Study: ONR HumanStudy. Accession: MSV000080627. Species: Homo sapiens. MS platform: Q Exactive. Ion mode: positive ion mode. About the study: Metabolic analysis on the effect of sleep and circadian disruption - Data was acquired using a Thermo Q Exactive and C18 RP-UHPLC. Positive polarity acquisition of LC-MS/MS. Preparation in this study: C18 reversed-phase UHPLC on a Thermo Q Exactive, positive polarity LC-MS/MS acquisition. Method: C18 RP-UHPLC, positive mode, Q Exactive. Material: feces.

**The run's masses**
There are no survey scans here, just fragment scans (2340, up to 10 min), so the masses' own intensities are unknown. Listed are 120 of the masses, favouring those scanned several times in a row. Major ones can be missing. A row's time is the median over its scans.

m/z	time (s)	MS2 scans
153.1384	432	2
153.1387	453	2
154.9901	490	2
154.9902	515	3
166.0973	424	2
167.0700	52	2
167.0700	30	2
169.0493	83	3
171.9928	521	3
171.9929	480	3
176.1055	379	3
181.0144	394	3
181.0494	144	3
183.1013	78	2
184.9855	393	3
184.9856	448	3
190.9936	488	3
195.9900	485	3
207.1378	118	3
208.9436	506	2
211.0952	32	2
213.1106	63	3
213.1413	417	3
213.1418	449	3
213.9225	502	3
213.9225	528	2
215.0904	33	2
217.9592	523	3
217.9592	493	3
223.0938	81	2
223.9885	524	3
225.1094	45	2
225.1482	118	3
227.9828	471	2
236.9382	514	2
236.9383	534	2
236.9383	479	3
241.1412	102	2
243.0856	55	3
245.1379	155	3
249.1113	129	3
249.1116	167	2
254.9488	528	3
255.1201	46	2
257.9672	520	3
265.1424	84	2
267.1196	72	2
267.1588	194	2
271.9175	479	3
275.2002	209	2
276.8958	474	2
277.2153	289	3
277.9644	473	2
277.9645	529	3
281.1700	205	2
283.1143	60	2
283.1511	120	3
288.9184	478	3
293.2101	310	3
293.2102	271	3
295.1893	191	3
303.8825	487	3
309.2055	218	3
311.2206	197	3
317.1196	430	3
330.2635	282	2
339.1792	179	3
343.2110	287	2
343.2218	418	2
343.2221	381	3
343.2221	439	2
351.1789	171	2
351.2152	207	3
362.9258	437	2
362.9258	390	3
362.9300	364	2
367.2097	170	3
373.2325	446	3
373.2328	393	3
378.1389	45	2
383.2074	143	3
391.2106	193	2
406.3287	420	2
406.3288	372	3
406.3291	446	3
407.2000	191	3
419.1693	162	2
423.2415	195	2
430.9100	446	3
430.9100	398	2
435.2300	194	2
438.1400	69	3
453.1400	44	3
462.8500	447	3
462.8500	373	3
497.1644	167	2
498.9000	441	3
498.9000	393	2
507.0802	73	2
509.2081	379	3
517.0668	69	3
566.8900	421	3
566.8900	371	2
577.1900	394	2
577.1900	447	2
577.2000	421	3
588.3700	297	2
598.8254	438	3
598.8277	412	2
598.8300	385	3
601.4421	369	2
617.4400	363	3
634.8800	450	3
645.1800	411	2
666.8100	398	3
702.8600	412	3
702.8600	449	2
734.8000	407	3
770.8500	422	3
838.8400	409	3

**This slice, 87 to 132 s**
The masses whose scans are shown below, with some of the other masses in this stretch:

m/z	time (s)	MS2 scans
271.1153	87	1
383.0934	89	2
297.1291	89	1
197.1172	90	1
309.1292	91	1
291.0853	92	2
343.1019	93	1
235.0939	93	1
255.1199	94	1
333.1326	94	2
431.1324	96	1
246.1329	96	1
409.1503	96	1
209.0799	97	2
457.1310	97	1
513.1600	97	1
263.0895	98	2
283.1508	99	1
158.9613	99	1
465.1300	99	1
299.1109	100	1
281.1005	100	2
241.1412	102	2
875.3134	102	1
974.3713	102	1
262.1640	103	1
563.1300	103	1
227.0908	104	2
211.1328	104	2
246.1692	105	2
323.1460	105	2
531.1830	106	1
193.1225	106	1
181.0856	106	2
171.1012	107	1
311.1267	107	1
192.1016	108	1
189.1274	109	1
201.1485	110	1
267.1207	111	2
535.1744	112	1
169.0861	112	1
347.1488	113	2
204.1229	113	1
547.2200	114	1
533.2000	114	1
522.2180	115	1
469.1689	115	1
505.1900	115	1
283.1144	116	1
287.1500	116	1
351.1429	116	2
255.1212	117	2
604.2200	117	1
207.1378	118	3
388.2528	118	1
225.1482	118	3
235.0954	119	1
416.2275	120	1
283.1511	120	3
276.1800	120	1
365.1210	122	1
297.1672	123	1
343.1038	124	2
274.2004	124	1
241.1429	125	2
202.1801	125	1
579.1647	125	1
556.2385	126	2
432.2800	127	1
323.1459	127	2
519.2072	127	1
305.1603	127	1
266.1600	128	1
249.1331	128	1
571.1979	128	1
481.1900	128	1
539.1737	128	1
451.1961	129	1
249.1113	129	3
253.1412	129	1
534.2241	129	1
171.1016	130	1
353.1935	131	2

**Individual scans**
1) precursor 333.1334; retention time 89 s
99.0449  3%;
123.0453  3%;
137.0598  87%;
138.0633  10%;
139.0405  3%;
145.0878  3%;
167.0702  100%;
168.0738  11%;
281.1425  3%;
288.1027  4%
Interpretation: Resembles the [M+H]+ spectrum of Epiafzelechin Trimethyl Ether (COc1ccc(C2Oc3cc(OC)cc(OC)c3CC2O)cc1, m/z 317.1384); the precursor differs by +O. Ion C18H21O6+, neutral C18H20O6. Likely change: an extra oxygen (hydroxylated or oxidized form). Treat the relationship as a lead only.
Annotated peaks: 123.0453: C7H7O2+; 137.0598: C8H9O2+; 167.0702: C9H11O3+

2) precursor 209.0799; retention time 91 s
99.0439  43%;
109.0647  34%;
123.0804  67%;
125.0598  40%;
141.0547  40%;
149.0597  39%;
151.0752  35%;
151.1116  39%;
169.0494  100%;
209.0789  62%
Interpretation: Composition C11H13O4+; not identified further. This scan alone may not settle the call. Confidence 0.98.
Ranked candidates for C11H14O5 [M+H-H2O]+: 15% Genipin, COC(=O)C1=COC(O)C2C(CO)=CCC12; 3% Verbenalol, COC(=O)C1=COC(O)C2C(C)CC(=O)C12; 82% not listed
Annotated peaks: 99.0439: C5H7O2+; 109.0647: C7H9O+; 125.0598: C7H9O2+ loss of C4H4O2; 141.0547: C7H9O3+ loss of C4H4O; 149.0597: C9H9O2+ loss of C2H4O2; 151.0752: C9H11O2+ loss of C2H2O2; 169.0494: C8H9O4+ loss of C3H4; 209.0789: precursor

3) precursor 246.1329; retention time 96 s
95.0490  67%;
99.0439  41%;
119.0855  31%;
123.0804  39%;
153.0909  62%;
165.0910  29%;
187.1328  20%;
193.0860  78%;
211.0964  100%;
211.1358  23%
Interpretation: Likely formula C11H16O5 ([M+NH4]+, ion C11H20NO5+). Confidence 0.95.
Annotated peaks: 95.0490: C6H7O+; 99.0439: C5H7O2+; 119.0855: C9H11+; 153.0909: C9H13O2+ loss of C2H7NO3; 165.0910: C10H13O2+; 187.1328: C10H19O3+ loss of CHNO2; 193.0860: C11H13O3+ loss of 2 H2O + NH3; 211.0964: C11H15O4+ loss of H2O + NH3

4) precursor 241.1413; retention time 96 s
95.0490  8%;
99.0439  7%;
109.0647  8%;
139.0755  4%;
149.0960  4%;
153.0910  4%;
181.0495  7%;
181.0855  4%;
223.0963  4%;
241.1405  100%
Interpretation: Formula: undetermined. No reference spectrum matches.

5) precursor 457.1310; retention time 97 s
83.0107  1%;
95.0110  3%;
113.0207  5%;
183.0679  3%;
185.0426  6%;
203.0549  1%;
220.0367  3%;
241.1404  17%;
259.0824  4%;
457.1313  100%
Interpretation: Ion formula probably C18H26NaO12+. Confidence 0.51.
Annotated peaks: 83.0107: C2H4NaO2+; 95.0110: C3H4NaO2+; 113.0207: C3H6NaO3+; 185.0426: C6H10NaO5+; 203.0549: C8H11O6+; 241.1404: C11H22NaO4+; 259.0824: C11H15O7+; 457.1313: precursor

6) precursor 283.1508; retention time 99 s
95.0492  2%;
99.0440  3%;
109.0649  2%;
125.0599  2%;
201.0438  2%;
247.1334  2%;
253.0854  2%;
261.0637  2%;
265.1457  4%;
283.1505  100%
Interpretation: Formula: undetermined. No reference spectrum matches.

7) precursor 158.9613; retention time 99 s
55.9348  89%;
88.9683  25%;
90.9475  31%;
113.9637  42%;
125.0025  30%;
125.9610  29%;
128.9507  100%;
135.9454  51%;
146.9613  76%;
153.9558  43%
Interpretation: Reads as salt cluster ion. Confidence 0.80.

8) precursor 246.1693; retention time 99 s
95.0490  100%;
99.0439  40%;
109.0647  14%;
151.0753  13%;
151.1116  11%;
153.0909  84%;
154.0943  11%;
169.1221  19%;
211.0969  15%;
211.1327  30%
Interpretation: Likely formula C12H20O4 ([M+NH4]+, ion C12H24NO4+). Confidence 0.96.
Ranked candidates for C12H20O4 [M+NH4]+: 11% CC(=O)CCC(=O)CCCCCCC(=O)O (in silico); 89% not listed
Annotated peaks: 95.0490: C6H7O+; 99.0439: C5H7O2+; 109.0647: C7H9O+; 151.0753: C9H11O2+; 151.1116: C10H15O+; 153.0909: C9H13O2+; 169.1221: C10H17O2+ loss of C2H7NO2; 211.1327: C12H19O3+ loss of H2O + NH3

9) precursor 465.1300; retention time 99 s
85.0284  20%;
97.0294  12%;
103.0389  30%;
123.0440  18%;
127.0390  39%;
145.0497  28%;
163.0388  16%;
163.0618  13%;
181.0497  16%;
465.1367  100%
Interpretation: Fragments with one fitting formula: 103.0389 C4H7O3+, 97.0294 C5H5O2+, 85.0284 C4H5O2+. Formula: undetermined. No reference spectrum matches.

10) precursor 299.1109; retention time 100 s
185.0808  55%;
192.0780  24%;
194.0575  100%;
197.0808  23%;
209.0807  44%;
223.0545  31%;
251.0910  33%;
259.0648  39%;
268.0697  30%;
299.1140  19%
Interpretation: Composition C14H19O7+; not identified further. Confidence 0.98.
Annotated peaks: 185.0808: C9H13O4+; 197.0808: C10H13O4+; 209.0807: C11H13O4+ loss of C3H6O3; 251.0910: C13H15O5+ loss of CH4O2; 299.1140: precursor

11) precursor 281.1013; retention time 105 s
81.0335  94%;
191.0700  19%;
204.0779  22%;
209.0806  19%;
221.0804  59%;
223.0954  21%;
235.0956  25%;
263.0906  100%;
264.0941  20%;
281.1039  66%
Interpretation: Composition C14H17O6+; not identified further. Confidence 0.99.
Annotated peaks: 81.0335: C5H5O+; 191.0700: C11H11O3+ loss of C3H6O3; 209.0806: C11H13O4+ loss of C3H4O2; 221.0804: C12H13O4+ loss of C2H4O2; 223.0954: C12H15O4+ loss of C2H2O2; 235.0956: C13H15O4+ loss of CH2O2; 263.0906: C14H15O5+ loss of H2O; 281.1039: precursor

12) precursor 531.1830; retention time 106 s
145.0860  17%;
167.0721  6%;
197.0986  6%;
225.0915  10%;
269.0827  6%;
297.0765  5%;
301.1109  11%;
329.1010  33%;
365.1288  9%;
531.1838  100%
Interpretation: Likely formula C25H32O11 ([M+Na]+, ion C25H32NaO11+). Another ion of the same compound would help confirm this. Confidence 0.92.
Annotated peaks: 145.0860: C7H13O3+; 225.0915: C15H13O2+; 269.0827: C16H13O4+; 301.1109: C10H21O10+; 531.1838: precursor

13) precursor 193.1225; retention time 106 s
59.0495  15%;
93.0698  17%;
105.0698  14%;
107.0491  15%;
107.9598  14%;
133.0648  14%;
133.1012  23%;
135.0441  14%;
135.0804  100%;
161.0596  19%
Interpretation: Appears at about the same time as scan 8, and the two masses fit one molecule, C12H20O4, as [M+NH4]+ there and [M+H-2H2O]+ here. That would make the ion C12H17O2+.
Annotated peaks: 59.0495: C3H7O+; 93.0698: C7H9+; 105.0698: C8H9+ loss of C4H8O2; 107.0491: C7H7O+ loss of C5H10O; 133.0648: C9H9O+ loss of C3H8O; 133.1012: C10H13+ loss of C2H4O2; 135.0441: C8H7O2+ loss of C4H10

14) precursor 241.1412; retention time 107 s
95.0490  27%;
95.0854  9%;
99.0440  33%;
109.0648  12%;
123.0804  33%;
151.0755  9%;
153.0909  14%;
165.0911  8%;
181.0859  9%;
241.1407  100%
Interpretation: Best formula C9H16N6O2 as [M+H]+; not identified further.
Annotated peaks: 99.0440: C5H7O2+; 241.1407: precursor

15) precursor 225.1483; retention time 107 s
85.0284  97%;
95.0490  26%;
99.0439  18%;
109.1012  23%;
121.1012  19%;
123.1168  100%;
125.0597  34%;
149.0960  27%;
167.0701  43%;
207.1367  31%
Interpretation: Composition C13H21O3+; not identified further. Confidence 1.00.
Annotated peaks: 85.0284: C4H5O2+; 95.0490: C6H7O+; 99.0439: C5H7O2+; 109.1012: C8H13+; 123.1168: C9H15+; 125.0597: C7H9O2+; 167.0701: C9H11O3+ loss of C4H10; 207.1367: C13H19O2+ loss of H2O

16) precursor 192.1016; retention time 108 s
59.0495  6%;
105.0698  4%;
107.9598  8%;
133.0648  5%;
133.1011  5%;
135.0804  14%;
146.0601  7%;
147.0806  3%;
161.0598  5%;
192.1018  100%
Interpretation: Composition C11H14NO2+; not identified further. Confidence 1.00.
Annotated peaks: 59.0495: C3H7O+; 105.0698: C8H9+ loss of C3H5NO2; 133.0648: C9H9O+ loss of C2H5NO; 133.1011: C10H13+ loss of CHNO2; 146.0601: C9H8NO+ loss of C2H6O; 147.0806: C10H11O+ loss of CH3NO; 161.0598: C10H9O2+ loss of CH5N; 192.1018: precursor

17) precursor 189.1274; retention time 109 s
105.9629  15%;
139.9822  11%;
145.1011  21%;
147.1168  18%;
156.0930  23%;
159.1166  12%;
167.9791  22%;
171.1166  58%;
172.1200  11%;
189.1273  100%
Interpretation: Composition C13H17O+; not identified further. Confidence 1.00.
Annotated peaks: 145.1011: C11H13+ loss of C2H4O; 147.1168: C11H15+ loss of C2H2O; 159.1166: C12H15+ loss of CH2O; 171.1166: C13H15+ loss of H2O; 189.1273: precursor

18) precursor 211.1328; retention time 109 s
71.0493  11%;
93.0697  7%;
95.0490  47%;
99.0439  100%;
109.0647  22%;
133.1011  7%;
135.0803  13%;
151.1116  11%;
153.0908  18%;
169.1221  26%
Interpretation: Elutes with scan 8, and the two masses fit one molecule, C12H20O4, as [M+NH4]+ there and [M+H-H2O]+ here. The ion is then C12H19O3+.
Annotated peaks: 71.0493: C4H7O+; 93.0697: C7H9+; 95.0490: C6H7O+; 99.0439: C5H7O2+; 109.0647: C7H9O+; 133.1011: C10H13+ loss of C2H6O3; 151.1116: C10H15O+ loss of C2H4O2; 153.0908: C9H13O2+ loss of C3H6O; 169.1221: C10H17O2+ loss of C2H2O

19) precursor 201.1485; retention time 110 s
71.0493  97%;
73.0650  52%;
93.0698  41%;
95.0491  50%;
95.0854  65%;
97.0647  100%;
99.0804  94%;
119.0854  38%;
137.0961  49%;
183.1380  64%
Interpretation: Composition C11H21O3+; not identified further. Confidence 1.00.
Annotated peaks: 71.0493: C4H7O+; 73.0650: C4H9O+; 93.0698: C7H9+; 95.0491: C6H7O+; 95.0854: C7H11+; 97.0647: C6H9O+; 99.0804: C6H11O+; 119.0854: C9H11+; 137.0961: C9H13O+; 183.1380: C11H19O2+ loss of H2O

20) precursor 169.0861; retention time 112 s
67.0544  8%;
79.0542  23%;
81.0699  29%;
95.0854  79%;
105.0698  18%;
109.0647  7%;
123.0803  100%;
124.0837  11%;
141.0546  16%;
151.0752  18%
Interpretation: Composition C9H13O3+; not identified further. Confidence 1.00.
Annotated peaks: 67.0544: C5H7+; 79.0542: C6H7+ loss of C3H6O3; 81.0699: C6H9+ loss of C3H4O3; 95.0854: C7H11+ loss of C2H2O3; 105.0698: C8H9+ loss of CH2O2 + H2O; 109.0647: C7H9O+ loss of C2H4O2; 141.0546: C7H9O3+ loss of C2H4; 151.0752: C9H11O2+ loss of H2O

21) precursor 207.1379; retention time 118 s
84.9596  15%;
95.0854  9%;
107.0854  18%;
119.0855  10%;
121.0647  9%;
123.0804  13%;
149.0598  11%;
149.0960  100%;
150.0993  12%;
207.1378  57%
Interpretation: Composition C13H19O2+; not identified further. Confidence 1.00.
Annotated peaks: 95.0854: C7H11+; 107.0854: C8H11+; 119.0855: C9H11+ loss of C4H8O2; 121.0647: C8H9O+ loss of C5H10O; 149.0598: C9H9O2+ loss of C4H10; 207.1378: precursor

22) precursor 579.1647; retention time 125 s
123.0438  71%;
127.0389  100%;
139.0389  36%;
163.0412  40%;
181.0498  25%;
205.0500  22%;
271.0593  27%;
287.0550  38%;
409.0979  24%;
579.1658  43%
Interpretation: Likely formula C25H32O14 ([M+Na]+, ion C25H32NaO14+). Confidence 0.78.
Annotated peaks: 123.0438: C7H7O2+; 127.0389: C6H7O3+; 139.0389: C7H7O3+; 181.0498: C9H9O4+; 205.0500: C11H9O4+; 579.1658: precursor

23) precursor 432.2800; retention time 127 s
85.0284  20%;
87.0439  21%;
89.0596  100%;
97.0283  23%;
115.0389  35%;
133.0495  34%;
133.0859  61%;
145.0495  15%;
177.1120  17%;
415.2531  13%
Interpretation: [M+NH4]+ of C18H38O10; best candidate, uncertain: Nonaethylene glycol, OCCOCCOCCOCCOCCOCCOCCOCCOCCO. Confidence 0.68. Class: Organooxygen compounds.
Ranked candidates for C18H38O10 [M+NH4]+: 68% Nonaethylene glycol, OCCOCCOCCOCCOCCOCCOCCOCCOCCO; 32% not listed
Annotated peaks: 85.0284: C4H5O2+; 87.0439: C4H7O2+; 89.0596: C4H9O2+; 97.0283: C5H5O2+; 115.0389: C5H7O3+; 133.0495: C5H9O4+; 133.0859: C6H13O3+; 145.0495: C6H9O4+; 177.1120: C8H17O4+; 415.2531: C18H39O10+ loss of NH3

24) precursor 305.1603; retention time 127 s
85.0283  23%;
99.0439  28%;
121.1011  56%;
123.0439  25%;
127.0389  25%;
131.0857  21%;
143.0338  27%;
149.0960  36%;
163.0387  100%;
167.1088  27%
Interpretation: Ion formula probably C14H25O7+. Another ion of the same compound would help confirm this. Confidence 0.72.
Annotated peaks: 85.0283: C4H5O2+; 99.0439: C5H7O2+; 123.0439: C7H7O2+; 127.0389: C6H7O3+; 131.0857: C10H11+; 143.0338: C6H7O4+; 163.0387: C9H7O3+

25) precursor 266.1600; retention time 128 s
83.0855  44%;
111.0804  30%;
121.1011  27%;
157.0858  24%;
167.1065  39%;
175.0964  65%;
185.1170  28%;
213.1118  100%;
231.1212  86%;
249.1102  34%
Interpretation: A weak lead: MG 8:1;O2, C11H20O6, [M+NH4]+. Confidence 0.78.
Annotated peaks: 83.0855: C6H11+; 111.0804: C7H11O+; 157.0858: C8H13O3+; 167.1065: C10H15O2+; 175.0964: C8H15O4+ loss of C3H9NO2; 185.1170: C10H17O3+; 213.1118: C11H17O4+ loss of 2 H2O + NH3; 231.1212: C11H19O5+ loss of H2O + NH3

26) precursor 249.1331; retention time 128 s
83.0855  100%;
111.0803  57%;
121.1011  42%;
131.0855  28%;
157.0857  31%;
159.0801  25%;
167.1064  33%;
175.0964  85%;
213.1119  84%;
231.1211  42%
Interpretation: Elutes with scan 25, and the two masses fit one molecule, C11H20O6, as [M+NH4]+ there and [M+H]+ here. A weak lead: MG 8:1;O2, C11H20O6, [M+H]+. Confidence 0.56.
Annotated peaks: 83.0855: C6H11+; 111.0803: C7H11O+; 131.0855: C10H11+; 157.0857: C8H13O3+ loss of C3H8O3; 159.0801: C11H11O+; 167.1064: C10H15O2+; 175.0964: C8H15O4+ loss of C3H6O2; 213.1119: C11H17O4+ loss of 2 H2O; 231.1211: C11H19O5+ loss of H2O

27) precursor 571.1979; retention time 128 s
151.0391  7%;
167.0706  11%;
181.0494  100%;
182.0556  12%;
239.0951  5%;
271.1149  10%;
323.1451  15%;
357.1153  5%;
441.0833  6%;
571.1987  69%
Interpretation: Ion formula probably C26H35O14+. Confidence 0.54.
Annotated peaks: 151.0391: C8H7O3+; 167.0706: C9H11O3+; 181.0494: C9H9O4+; 357.1153: C16H21O9+; 571.1987: precursor

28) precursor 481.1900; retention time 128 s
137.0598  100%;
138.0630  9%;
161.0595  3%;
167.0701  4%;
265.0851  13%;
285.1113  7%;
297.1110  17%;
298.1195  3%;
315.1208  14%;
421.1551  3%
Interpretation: Ion formula probably C27H29O8+. Confidence 0.86.
Annotated peaks: 137.0598: C8H9O2+; 265.0851: C17H13O3+; 285.1113: C17H17O4+; 297.1110: C18H17O4+; 315.1208: C18H19O5+

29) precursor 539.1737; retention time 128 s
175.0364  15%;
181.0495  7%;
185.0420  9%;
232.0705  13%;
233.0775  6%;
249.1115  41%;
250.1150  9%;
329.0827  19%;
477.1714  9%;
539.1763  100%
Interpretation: Composition C25H31O13+; not identified further. This scan alone may not settle the call.

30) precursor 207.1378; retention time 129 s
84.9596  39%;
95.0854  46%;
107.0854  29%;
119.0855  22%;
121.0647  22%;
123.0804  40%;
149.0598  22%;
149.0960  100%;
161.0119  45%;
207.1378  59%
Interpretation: Fragments with one fitting formula: 119.0855 C9H11+, 107.0854 C8H11+, 95.0854 C7H11+. Formula: undetermined. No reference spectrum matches.

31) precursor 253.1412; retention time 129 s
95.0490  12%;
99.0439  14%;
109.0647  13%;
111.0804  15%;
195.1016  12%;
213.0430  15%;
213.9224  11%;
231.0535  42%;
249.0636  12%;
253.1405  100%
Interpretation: Formula: undetermined. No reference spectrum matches.

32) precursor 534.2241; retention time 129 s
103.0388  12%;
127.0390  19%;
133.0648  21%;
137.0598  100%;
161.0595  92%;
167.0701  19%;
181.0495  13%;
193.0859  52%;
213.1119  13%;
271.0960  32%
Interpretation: Fragments with one fitting formula: 103.0388 C4H7O3+. Formula: undetermined. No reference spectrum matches.

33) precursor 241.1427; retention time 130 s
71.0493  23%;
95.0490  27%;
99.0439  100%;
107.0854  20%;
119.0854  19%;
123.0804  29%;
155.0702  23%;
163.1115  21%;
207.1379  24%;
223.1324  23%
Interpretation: Likely formula C13H20O4 ([M+H]+, ion C13H21O4+). Confidence 0.81.
Annotated peaks: 71.0493: C4H7O+; 95.0490: C6H7O+; 99.0439: C5H7O2+; 107.0854: C8H11+; 119.0854: C9H11+; 155.0702: C8H11O3+ loss of C5H10O; 163.1115: C11H15O+ loss of C2H6O3; 223.1324: C13H19O3+ loss of H2O

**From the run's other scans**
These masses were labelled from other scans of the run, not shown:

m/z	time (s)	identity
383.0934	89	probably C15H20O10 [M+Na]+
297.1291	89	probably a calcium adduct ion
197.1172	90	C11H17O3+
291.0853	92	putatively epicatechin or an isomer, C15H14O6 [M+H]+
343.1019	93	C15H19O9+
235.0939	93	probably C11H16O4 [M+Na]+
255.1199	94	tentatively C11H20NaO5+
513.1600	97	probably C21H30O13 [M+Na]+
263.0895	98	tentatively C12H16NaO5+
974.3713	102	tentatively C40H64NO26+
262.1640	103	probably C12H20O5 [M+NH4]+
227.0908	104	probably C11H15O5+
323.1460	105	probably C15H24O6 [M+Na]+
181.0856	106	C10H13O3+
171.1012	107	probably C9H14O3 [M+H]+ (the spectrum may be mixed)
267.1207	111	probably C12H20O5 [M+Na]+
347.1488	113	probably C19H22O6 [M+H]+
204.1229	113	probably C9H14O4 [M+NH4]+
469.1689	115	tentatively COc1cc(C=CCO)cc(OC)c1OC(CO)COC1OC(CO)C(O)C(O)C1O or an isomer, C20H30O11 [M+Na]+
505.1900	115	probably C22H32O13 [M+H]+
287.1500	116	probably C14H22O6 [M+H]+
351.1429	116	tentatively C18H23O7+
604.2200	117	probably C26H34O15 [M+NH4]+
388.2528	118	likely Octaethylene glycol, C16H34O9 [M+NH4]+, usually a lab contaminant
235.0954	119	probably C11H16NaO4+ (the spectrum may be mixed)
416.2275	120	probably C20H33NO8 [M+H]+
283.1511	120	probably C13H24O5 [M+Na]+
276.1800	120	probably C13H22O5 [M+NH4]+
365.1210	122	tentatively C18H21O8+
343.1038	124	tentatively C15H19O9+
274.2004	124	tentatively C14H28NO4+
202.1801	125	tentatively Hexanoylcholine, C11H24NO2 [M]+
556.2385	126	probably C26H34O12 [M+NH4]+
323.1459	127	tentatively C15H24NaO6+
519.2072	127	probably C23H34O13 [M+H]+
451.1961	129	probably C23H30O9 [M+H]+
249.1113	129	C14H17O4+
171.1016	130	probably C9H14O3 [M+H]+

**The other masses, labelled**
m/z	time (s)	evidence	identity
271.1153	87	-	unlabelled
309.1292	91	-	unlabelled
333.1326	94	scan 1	probably C18H20O6 [M+H]+
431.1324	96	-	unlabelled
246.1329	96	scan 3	probably C11H16O5 [M+NH4]+
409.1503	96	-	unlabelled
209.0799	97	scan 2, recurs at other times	probably C11H13O4+ (perhaps background, or a peak's tail)
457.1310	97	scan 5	tentatively C18H26NaO12+
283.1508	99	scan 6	unlabelled
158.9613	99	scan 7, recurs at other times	probably a salt cluster ion (perhaps background, or a peak's tail)
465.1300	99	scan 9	unlabelled
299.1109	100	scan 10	C14H19O7+
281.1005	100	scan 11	C14H17O6+
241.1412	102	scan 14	probably C9H16N6O2 [M+H]+
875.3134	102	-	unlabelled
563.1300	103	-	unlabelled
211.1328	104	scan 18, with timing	probably [M+H-H2O]+ of the molecule that gives 246.1692 (C12H20O4)
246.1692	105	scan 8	probably C12H20O4 [M+NH4]+
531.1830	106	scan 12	probably C25H32O11 [M+Na]+
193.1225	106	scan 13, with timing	probably [M+H-2H2O]+ of the molecule that gives 246.1692 (C12H20O4)
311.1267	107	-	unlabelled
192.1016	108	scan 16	C11H14NO2+
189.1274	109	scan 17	C13H17O+
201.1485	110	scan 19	C11H21O3+
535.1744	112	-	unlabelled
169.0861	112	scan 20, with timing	probably [M+H-H2O]+ of the molecule that gives 204.1229 (C9H14O4)
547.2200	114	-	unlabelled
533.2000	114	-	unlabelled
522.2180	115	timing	probably [M+NH4]+ of the molecule that gives 505.1900 (C22H32O13)
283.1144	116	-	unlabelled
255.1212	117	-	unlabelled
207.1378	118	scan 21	C13H19O2+
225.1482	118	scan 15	C13H21O3+
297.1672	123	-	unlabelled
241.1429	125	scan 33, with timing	probably [M+H-H2O]+ of the molecule that gives 276.1800 (C13H22O5)
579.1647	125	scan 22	probably C25H32O14 [M+Na]+
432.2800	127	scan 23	tentatively Nonaethylene glycol, C18H38O10 [M+NH4]+, usually a lab contaminant
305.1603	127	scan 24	tentatively C14H25O7+
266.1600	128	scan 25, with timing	probably [M+NH4]+ of the molecule that gives 249.1331 (tentatively MG 8:1;O2)
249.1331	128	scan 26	tentatively MG 8:1;O2, C11H20O6 [M+H]+
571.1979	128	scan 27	tentatively C26H35O14+
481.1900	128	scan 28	tentatively C27H29O8+
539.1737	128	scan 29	probably C25H31O13+
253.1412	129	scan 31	unlabelled
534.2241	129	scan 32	unlabelled
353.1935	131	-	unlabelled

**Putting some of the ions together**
- At 105 s, 3 masses probably come from one molecule, C12H20O4: 246.1692 [M+NH4]+, 211.1328 [M+H-H2O]+ and 193.1225 [M+H-2H2O]+.
- At 113 s, 2 masses probably come from one molecule, C9H14O4: 204.1229 [M+NH4]+ and 169.0861 [M+H-H2O]+.
- At 115 s, 2 masses probably come from one molecule, C22H32O13: 505.1900 [M+H]+ and 522.2180 [M+NH4]+.
- At 120 s, 2 masses probably come from one molecule, C13H22O5: 276.1800 [M+NH4]+ and 241.1429 [M+H-H2O]+.
- At 128 s, 2 masses probably come from one molecule, tentatively MG 8:1;O2 (C11H20O6): 249.1331 [M+H]+ and 266.1600 [M+NH4]+.